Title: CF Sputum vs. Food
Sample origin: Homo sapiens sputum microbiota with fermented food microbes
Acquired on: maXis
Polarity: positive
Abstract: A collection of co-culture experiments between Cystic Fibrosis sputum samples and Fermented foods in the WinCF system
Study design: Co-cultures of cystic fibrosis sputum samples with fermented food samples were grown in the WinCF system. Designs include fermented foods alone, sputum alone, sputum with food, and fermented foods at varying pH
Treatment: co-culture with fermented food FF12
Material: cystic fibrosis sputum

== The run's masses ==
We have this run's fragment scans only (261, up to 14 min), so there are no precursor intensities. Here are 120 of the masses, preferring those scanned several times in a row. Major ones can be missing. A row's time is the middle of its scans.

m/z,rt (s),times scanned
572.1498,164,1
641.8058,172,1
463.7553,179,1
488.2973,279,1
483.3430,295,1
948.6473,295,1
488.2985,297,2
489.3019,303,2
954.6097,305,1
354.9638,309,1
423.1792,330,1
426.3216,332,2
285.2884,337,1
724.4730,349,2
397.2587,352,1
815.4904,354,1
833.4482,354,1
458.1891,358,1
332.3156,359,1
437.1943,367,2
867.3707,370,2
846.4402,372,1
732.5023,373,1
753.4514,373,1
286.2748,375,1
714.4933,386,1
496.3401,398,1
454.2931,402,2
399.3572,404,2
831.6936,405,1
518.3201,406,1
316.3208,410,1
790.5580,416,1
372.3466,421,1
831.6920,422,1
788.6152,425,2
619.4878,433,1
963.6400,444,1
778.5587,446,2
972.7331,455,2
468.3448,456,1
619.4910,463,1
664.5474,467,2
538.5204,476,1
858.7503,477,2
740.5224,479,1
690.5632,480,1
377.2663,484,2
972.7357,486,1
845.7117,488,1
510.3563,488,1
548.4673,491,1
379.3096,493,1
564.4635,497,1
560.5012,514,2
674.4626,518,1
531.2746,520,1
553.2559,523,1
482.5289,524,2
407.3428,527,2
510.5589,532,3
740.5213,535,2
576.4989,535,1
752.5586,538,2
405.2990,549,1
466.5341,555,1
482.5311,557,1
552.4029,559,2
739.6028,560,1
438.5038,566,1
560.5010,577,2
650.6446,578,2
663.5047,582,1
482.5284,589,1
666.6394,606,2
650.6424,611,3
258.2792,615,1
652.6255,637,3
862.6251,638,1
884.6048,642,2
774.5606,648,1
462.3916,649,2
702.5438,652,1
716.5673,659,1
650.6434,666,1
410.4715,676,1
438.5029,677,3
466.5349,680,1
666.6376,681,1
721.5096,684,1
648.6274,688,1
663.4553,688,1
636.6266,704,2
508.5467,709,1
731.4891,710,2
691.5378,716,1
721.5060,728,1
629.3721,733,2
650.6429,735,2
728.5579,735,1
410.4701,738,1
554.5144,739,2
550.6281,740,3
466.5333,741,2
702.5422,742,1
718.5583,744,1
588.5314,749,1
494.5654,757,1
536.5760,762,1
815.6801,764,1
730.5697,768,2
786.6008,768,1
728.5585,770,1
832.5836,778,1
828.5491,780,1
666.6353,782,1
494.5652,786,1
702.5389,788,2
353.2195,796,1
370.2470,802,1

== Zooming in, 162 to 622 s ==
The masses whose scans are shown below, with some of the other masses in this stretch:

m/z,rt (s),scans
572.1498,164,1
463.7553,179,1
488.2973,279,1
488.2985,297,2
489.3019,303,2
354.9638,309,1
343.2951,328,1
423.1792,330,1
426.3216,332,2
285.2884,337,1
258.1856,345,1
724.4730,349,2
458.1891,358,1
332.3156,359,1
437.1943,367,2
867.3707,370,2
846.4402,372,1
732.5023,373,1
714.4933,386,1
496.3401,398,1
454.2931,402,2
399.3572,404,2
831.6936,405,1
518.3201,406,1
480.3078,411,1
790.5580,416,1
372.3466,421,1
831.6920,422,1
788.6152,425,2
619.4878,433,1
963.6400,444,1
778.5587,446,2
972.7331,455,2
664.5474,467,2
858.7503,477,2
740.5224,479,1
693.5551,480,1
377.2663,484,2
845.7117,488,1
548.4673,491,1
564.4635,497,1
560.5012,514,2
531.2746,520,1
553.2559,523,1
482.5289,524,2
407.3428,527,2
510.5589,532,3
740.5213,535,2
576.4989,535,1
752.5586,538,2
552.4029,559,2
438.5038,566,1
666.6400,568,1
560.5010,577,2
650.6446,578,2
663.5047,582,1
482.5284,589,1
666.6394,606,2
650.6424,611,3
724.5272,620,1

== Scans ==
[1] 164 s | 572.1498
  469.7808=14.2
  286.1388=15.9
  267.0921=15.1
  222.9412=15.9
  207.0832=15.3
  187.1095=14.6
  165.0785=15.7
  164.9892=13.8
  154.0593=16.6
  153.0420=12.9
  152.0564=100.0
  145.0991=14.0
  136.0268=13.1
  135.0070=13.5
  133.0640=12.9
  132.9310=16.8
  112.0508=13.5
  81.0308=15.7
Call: Best ion formula, uncertain: C20H27N7O11P+.
Assigned peaks:
- 112.0508 C4H6N3O+
- 153.0420 C3H10N2O3P+
Chance of each structure for C20H26N7O11P [M+H]+:
- Cc1cn(C2CC(OP(=O)(O)OCC3OC(n4cnc5c(=O)[nH]c(N)nc54)CC3O)C(CO)O2)c(=O)[nH]c1=O: 20%
- Cc1cn(C2CC(CO)C(OP(=O)(O)OCC3OC(n4cnc5c(=O)[nH]c(N)nc54)CC3O)O2)c(=O)[nH]c1=O: 6%
- Cc1cn(C2CC(O)C(COP(=O)(O)OC3CC(n4cnc5c(=O)[nH]c(N)nc54)OC3CO)O2)c(=O)[nH]c1=O: 6%
- none of these: 68%

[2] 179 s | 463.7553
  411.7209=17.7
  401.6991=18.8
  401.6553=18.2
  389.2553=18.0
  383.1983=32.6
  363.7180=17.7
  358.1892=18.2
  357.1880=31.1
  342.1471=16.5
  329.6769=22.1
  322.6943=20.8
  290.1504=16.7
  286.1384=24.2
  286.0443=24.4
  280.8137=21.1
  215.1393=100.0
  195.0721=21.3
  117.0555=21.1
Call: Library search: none. No formula scored well. Low-mass fragments fit 117.0555 C5H9O3+.

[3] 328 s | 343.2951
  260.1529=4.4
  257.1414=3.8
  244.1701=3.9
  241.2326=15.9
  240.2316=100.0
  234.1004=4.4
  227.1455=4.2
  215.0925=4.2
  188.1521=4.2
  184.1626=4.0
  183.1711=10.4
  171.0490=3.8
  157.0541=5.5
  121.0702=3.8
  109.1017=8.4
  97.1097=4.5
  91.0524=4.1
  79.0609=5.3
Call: The ion is C19H39N2O3+. Likely class: Carboxylic acids and derivatives.
Assigned peaks:
- 109.1017 C8H13+
- 240.2316 C15H30NO+

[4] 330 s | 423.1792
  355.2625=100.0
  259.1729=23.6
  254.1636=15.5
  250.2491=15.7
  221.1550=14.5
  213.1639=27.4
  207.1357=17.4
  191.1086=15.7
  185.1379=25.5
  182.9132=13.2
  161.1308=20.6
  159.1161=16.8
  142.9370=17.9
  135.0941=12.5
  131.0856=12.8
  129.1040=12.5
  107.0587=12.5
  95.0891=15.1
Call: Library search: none. No formula scored well. Low-mass fragments fit 131.0856 C10H11+.

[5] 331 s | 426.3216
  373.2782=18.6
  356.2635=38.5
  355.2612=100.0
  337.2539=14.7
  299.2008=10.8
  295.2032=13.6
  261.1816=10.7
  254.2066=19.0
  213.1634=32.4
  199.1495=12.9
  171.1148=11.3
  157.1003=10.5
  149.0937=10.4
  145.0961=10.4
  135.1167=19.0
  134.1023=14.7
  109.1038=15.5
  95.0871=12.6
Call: The ion is C24H44NO5+.

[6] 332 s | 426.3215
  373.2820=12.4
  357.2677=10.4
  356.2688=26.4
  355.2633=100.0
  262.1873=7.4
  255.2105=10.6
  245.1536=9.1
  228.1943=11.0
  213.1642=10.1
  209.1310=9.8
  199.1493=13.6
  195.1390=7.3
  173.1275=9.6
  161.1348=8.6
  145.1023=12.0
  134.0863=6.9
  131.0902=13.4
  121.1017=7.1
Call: Likely formula C24H40O5 ([M+NH4]+, ion C24H44NO5+). Likely class: Steroids and steroid derivatives.
Assigned peaks:
- 121.1017 C9H13+
- 145.1023 C11H13+
- 195.1390 C12H19O2+
- 199.1493 C15H19+
- 213.1642 C16H21+
- 355.2633 C24H35O2+
Chance of each structure for C24H40O5 [M+NH4]+:
- Muricholic acid, CC(CCC(=O)O)C1CCC2C3C(O)C(O)C4CC(O)CCC4(C)C3CCC12C: 25%
- cholic acid, CC(CCC(=O)O)C1CCC2C3C(O)CC4CC(O)CCC4(C)C3CC(O)C12C: 8%
- CC(CCC(=O)O)C1CC(O)C2C3CCC4CC(O)CCC4(C)C3C(O)CC12C: 6%
- avicholic acid, CC(CCC(=O)O)C1C(O)CC2C3C(O)CC4CC(O)CCC4(C)C3CCC21C: 4%
- 1beta,3alpha,7alpha-Trihydroxy-5beta-cholan-24-oic Acid, CC(CCC(=O)O)C1CCC2C3C(O)CC4CC(O)CC(O)C4(C)C3CCC12C: 4%
- none of these: 53%

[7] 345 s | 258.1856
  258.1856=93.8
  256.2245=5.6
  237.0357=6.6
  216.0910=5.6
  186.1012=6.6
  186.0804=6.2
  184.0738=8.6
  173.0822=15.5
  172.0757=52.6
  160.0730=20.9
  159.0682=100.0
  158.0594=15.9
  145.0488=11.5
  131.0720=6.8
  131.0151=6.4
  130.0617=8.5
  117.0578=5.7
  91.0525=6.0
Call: Likely formula C17H23NO ([M+H]+, ion C17H24NO+). A better scan would help confirm this.
Assigned peaks:
- 158.0594 C10H8NO+
- 159.0682 C10H9NO+•
- 172.0757 C11H10NO+
- 258.1856 C17H24NO+ precursor
Chance of each structure for C17H23NO [M+H]+:
- 2-n-octyl-4-hydroxyquinoline, CCCCCCCCc1cc(=O)c2ccccc2[nH]1: 16%
- 2-(4-methylheptyl)-1H-quinolin-4-one, CCCC(C)CCCc1cc(=O)c2ccccc2[nH]1: 7%
- 2-(6-methylheptyl)-1H-quinolin-4-one, CC(C)CCCCCc1cc(=O)c2ccccc2[nH]1: 3%
- 2-(5-methylheptyl)-1H-quinolin-4-one, CCC(C)CCCCc1cc(=O)c2ccccc2[nH]1: 3%
- none of these: 71%

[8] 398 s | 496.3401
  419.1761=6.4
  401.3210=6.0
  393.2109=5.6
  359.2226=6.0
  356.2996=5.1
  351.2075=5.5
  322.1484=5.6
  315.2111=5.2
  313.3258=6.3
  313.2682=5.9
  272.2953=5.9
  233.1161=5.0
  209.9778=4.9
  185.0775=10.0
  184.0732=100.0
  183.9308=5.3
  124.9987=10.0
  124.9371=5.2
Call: The ion is C24H51NO7P+. Likely class: Glycerophospholipids.
Assigned peaks:
- 272.2953 C17H38NO+

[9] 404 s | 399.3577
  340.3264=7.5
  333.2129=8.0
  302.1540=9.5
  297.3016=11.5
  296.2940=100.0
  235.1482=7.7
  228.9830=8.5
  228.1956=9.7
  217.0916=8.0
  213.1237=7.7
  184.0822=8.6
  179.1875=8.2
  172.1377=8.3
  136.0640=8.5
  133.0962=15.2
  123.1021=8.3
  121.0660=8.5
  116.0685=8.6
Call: Likely formula C23H46N2O3 ([M+H]+, ion C23H47N2O3+). Likely class: Carboxylic acids and derivatives.
Assigned peaks:
- 228.1956 C13H26NO2+
- 296.2940 C19H38NO+
Chance of each structure for C23H46N2O3 [M+H]+:
- pendecamaine, CCCCCCCCCCCCCCCC(=O)NCCC[N+](C)(C)CC(=O)[O-]: 49%
- none of these: 51%

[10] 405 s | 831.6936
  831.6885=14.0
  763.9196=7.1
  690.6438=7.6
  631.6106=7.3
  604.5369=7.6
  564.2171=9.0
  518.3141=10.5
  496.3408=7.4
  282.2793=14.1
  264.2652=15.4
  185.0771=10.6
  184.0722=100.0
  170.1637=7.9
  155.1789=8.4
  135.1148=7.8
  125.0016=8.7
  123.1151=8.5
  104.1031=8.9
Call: Best ion formula, uncertain: C47H96N2O7P+.

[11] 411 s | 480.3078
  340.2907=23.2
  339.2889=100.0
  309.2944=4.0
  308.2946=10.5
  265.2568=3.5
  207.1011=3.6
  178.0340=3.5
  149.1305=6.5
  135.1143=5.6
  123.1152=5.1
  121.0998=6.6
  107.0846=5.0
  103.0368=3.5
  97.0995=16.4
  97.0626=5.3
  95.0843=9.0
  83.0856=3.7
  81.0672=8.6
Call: [M+H]+ of LPE 18:1, C23H46NO7P (rule-based lipid annotation).
Assigned peaks:
- 308.2946 C20H38NO+
- 339.2889 C21H39O3+

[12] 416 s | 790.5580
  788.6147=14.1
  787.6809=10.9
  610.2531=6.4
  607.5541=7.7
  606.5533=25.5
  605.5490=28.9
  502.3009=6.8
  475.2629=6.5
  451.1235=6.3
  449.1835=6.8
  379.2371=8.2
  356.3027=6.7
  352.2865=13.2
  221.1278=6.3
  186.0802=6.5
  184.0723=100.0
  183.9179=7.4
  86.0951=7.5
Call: The ion is C42H81NO10P+.

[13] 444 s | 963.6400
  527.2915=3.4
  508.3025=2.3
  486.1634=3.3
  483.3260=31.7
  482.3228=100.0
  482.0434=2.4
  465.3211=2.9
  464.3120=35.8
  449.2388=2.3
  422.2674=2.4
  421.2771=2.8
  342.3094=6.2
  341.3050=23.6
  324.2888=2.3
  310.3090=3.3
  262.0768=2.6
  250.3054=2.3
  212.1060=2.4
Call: The ion is C46H97N2O14P2+. Likely class: Glycerophospholipids.
Assigned peaks:
- 341.3050 C21H41O3+
- 464.3120 C23H47NO6P+

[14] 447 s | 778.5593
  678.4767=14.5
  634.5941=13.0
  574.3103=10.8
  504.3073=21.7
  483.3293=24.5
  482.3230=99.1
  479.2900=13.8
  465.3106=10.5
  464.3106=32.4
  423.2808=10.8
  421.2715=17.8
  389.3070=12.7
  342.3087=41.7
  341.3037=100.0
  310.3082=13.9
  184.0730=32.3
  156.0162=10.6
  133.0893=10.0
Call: Best ion formula, uncertain: C41H81NO10P+. A better scan would help confirm this.

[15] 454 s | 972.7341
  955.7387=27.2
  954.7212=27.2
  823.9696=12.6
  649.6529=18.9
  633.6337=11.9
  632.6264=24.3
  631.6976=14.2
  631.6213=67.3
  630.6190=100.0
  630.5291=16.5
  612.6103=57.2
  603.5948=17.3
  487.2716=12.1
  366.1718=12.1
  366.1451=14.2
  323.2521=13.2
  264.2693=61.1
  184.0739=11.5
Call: Likely formula C54H101NO13 ([M+H]+, ion C54H102NO13+). Likely class: Sphingolipids.
Assigned peaks:
- 264.2693 C18H34N+
- 366.1451 C22H22O5+•
- 366.1718 C22H24NO4+
- 487.2716 C28H39O7+
- 612.6103 C42H78NO+
- 630.5291 C36H72NO7+
- 630.6190 C42H80NO2+
- 954.7212 C54H100NO12+

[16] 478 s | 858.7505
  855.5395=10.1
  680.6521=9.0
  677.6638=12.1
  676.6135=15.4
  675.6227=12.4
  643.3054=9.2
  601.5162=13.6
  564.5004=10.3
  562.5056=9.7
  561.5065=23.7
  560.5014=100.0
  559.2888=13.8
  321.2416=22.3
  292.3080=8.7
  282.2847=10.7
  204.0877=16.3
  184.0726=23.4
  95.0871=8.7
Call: Best ion formula, uncertain: C54H100NO6+. A better scan would help confirm this.
Assigned peaks:
- 204.0877 C8H14NO5+
- 321.2416 C20H33O3+
- 562.5056 C32H68NO6+
- 564.5004 C35H66NO4+
- 677.6638 C48H85O+

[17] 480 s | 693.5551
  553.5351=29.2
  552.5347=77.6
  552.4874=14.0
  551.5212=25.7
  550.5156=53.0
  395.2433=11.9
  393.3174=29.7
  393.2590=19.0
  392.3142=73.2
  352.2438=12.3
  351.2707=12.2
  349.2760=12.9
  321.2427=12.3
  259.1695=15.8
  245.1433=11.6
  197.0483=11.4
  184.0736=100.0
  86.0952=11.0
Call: Best ion formula, uncertain: C37H78N2O7P+.
Assigned peaks:
- 259.1695 C17H23O2+
- 321.2427 C20H33O3+
- 552.5347 C35H70NO3+

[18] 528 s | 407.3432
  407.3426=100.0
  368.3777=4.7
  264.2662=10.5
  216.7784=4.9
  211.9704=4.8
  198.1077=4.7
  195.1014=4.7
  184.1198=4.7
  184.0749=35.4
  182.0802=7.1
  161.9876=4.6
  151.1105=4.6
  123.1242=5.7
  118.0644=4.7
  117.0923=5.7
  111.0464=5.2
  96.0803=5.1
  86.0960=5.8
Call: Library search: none. No formula scored well. Low-mass fragments fit 96.0803 C6H10N+, 86.0960 C5H12N+.

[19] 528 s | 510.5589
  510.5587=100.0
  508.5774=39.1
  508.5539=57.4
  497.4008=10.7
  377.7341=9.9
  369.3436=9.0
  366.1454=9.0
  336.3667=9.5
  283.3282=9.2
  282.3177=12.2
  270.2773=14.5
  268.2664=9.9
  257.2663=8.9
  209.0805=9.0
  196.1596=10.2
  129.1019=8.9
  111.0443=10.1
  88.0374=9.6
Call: Best ion formula, uncertain: C34H72NO+. A better scan would help confirm this. Much of the strong signal is not assigned to this ion.

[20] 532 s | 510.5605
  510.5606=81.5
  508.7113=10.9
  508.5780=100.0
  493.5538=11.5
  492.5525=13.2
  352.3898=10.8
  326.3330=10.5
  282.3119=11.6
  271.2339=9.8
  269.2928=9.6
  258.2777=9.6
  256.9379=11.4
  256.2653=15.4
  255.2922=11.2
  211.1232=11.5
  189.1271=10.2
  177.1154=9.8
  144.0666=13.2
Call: Best ion formula, uncertain: C34H72NO+. A better scan would help confirm this.

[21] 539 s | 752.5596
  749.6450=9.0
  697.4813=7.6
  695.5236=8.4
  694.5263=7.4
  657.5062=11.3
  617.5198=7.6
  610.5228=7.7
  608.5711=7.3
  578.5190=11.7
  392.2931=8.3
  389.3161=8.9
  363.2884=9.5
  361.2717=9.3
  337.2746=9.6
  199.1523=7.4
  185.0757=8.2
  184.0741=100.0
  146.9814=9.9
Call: Best ion formula, uncertain: C43H79NO7P+.
Assigned peaks:
- 337.2746 C21H37O3+
- 363.2884 C23H39O3+
- 392.2931 C20H43NO4P+
- 610.5228 C40H68NO3+

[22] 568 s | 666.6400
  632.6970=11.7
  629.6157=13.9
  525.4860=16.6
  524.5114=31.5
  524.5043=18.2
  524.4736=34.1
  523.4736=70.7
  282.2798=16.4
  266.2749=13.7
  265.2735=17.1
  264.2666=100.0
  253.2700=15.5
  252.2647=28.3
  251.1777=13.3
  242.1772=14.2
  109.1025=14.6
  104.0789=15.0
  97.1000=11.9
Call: Best ion formula, uncertain: C42H84NO4+.

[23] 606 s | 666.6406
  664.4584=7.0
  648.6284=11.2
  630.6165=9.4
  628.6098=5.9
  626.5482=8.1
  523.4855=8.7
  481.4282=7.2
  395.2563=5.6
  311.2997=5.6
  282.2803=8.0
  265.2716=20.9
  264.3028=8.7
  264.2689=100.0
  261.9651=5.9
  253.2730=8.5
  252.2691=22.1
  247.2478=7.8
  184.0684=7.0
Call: Probably Cer 42:1;O3, C42H83NO4, as [M+H]+.
Assigned peaks:
- 252.2691 C17H34N+
- 264.2689 C18H34N+
- 282.2803 C18H36NO+
- 481.4282 C30H57O4+
- 630.6165 C42H80NO2+
- 648.6284 C42H82NO3+

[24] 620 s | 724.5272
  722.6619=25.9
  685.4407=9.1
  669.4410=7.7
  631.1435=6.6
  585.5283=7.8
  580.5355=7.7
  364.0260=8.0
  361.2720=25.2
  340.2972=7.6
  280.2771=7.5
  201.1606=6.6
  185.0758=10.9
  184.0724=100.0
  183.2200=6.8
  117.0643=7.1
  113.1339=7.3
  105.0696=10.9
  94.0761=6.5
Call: Best ion formula, uncertain: C41H75NO7P+. Likely class: Glycerophospholipids.
Assigned peaks:
- 105.0696 C8H9+

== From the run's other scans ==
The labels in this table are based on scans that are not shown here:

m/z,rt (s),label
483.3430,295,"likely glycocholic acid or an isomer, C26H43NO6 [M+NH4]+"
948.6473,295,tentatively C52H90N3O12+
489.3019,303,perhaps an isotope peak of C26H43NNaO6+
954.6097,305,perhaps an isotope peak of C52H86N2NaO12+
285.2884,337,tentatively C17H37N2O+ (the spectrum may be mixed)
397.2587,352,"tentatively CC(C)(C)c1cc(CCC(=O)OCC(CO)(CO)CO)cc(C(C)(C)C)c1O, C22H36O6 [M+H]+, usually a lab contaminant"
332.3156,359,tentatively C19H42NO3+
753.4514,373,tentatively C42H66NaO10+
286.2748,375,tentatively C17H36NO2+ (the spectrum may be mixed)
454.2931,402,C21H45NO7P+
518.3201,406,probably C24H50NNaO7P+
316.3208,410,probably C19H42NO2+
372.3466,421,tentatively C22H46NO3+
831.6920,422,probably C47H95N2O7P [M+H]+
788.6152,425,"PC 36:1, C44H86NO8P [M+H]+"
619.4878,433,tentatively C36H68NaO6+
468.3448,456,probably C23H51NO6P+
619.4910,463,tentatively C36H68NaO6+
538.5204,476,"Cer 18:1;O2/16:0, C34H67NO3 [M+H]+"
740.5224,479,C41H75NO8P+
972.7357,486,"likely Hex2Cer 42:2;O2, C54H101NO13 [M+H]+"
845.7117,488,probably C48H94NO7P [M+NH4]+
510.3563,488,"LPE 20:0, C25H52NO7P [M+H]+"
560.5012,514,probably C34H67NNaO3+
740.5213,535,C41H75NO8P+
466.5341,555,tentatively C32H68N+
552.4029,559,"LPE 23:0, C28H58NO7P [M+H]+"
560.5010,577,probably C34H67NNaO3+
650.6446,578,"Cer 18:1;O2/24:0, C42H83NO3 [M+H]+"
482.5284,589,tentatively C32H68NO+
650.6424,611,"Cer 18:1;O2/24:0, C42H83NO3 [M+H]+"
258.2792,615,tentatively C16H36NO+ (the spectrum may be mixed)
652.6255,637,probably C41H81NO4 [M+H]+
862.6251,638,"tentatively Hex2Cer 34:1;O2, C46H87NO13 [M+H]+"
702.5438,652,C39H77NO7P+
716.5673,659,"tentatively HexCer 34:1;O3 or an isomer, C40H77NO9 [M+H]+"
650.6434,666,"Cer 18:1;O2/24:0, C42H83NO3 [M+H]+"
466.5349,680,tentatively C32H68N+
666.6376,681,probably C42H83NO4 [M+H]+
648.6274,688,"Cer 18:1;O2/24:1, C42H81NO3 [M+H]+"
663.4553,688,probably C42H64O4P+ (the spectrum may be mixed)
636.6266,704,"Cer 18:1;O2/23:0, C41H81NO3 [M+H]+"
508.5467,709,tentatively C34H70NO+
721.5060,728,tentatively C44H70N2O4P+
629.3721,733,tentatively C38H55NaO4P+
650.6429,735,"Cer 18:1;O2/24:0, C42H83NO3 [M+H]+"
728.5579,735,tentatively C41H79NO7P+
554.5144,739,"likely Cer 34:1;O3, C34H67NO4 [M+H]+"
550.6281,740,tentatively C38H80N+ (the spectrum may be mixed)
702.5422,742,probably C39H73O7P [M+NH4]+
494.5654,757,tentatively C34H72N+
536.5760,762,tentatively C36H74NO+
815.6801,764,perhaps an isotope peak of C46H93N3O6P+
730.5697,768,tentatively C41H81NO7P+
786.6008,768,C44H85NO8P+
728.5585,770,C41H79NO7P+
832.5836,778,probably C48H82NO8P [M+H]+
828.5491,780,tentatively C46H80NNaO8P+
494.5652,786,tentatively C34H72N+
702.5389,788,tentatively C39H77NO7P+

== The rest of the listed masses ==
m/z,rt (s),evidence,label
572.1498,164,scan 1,tentatively C20H27N7O11P+
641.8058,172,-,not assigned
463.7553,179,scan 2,not assigned
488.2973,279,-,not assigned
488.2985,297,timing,probably [M+Na]+ of the molecule that gives 483.3430 (likely glycocholic acid or an isomer)
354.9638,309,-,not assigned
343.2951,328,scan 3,C19H39N2O3+
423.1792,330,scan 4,not assigned
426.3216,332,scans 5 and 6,probably C24H40O5 [M+NH4]+
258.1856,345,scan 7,probably C17H23NO [M+H]+
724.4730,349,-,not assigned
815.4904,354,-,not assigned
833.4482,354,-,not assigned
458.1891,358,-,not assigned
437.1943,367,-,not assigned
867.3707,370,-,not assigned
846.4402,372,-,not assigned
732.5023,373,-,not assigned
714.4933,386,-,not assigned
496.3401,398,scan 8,C24H51NO7P+
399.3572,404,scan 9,probably C23H46N2O3 [M+H]+
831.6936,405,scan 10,tentatively C47H96N2O7P+
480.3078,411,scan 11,"LPE 18:1, C23H46NO7P [M+H]+"
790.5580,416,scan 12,probably C42H81NO10P+
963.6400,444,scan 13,C46H97N2O14P2+
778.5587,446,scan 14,tentatively C41H81NO10P+
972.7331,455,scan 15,probably C54H101NO13 [M+H]+
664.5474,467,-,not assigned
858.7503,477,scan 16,tentatively C54H100NO6+
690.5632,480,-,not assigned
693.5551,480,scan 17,tentatively C37H78N2O7P+
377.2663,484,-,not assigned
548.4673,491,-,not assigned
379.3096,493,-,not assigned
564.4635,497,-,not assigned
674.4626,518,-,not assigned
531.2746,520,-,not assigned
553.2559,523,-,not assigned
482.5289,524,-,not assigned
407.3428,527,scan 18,not assigned
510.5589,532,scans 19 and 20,tentatively C34H72NO+ (the spectrum may be mixed)
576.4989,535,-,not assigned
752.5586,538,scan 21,tentatively C43H79NO7P+
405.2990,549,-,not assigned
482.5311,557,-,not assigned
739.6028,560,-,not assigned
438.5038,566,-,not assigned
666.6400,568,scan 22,tentatively C42H84NO4+
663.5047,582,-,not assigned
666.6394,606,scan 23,"likely Cer 42:1;O3, C42H83NO4 [M+H]+"
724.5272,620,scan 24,tentatively C41H75NO7P+
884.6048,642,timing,probably [M+Na]+ of the molecule that gives 862.6251 (tentatively Hex2Cer 34:1;O2)
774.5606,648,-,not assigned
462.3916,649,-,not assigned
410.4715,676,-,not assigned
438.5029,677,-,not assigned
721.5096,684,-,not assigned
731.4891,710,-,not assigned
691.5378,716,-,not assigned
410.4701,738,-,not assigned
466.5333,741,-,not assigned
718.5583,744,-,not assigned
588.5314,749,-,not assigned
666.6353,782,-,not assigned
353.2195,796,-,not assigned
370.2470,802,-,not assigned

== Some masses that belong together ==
- At 295 s, 2 masses probably come from one molecule, likely glycocholic acid or an isomer (C26H43NO6): 483.3430 [M+NH4]+ and 488.2985 [M+Na]+.
- At 638 s, 2 masses probably come from one molecule, tentatively Hex2Cer 34:1;O2 (C46H87NO13): 862.6251 [M+H]+ and 884.6048 [M+Na]+.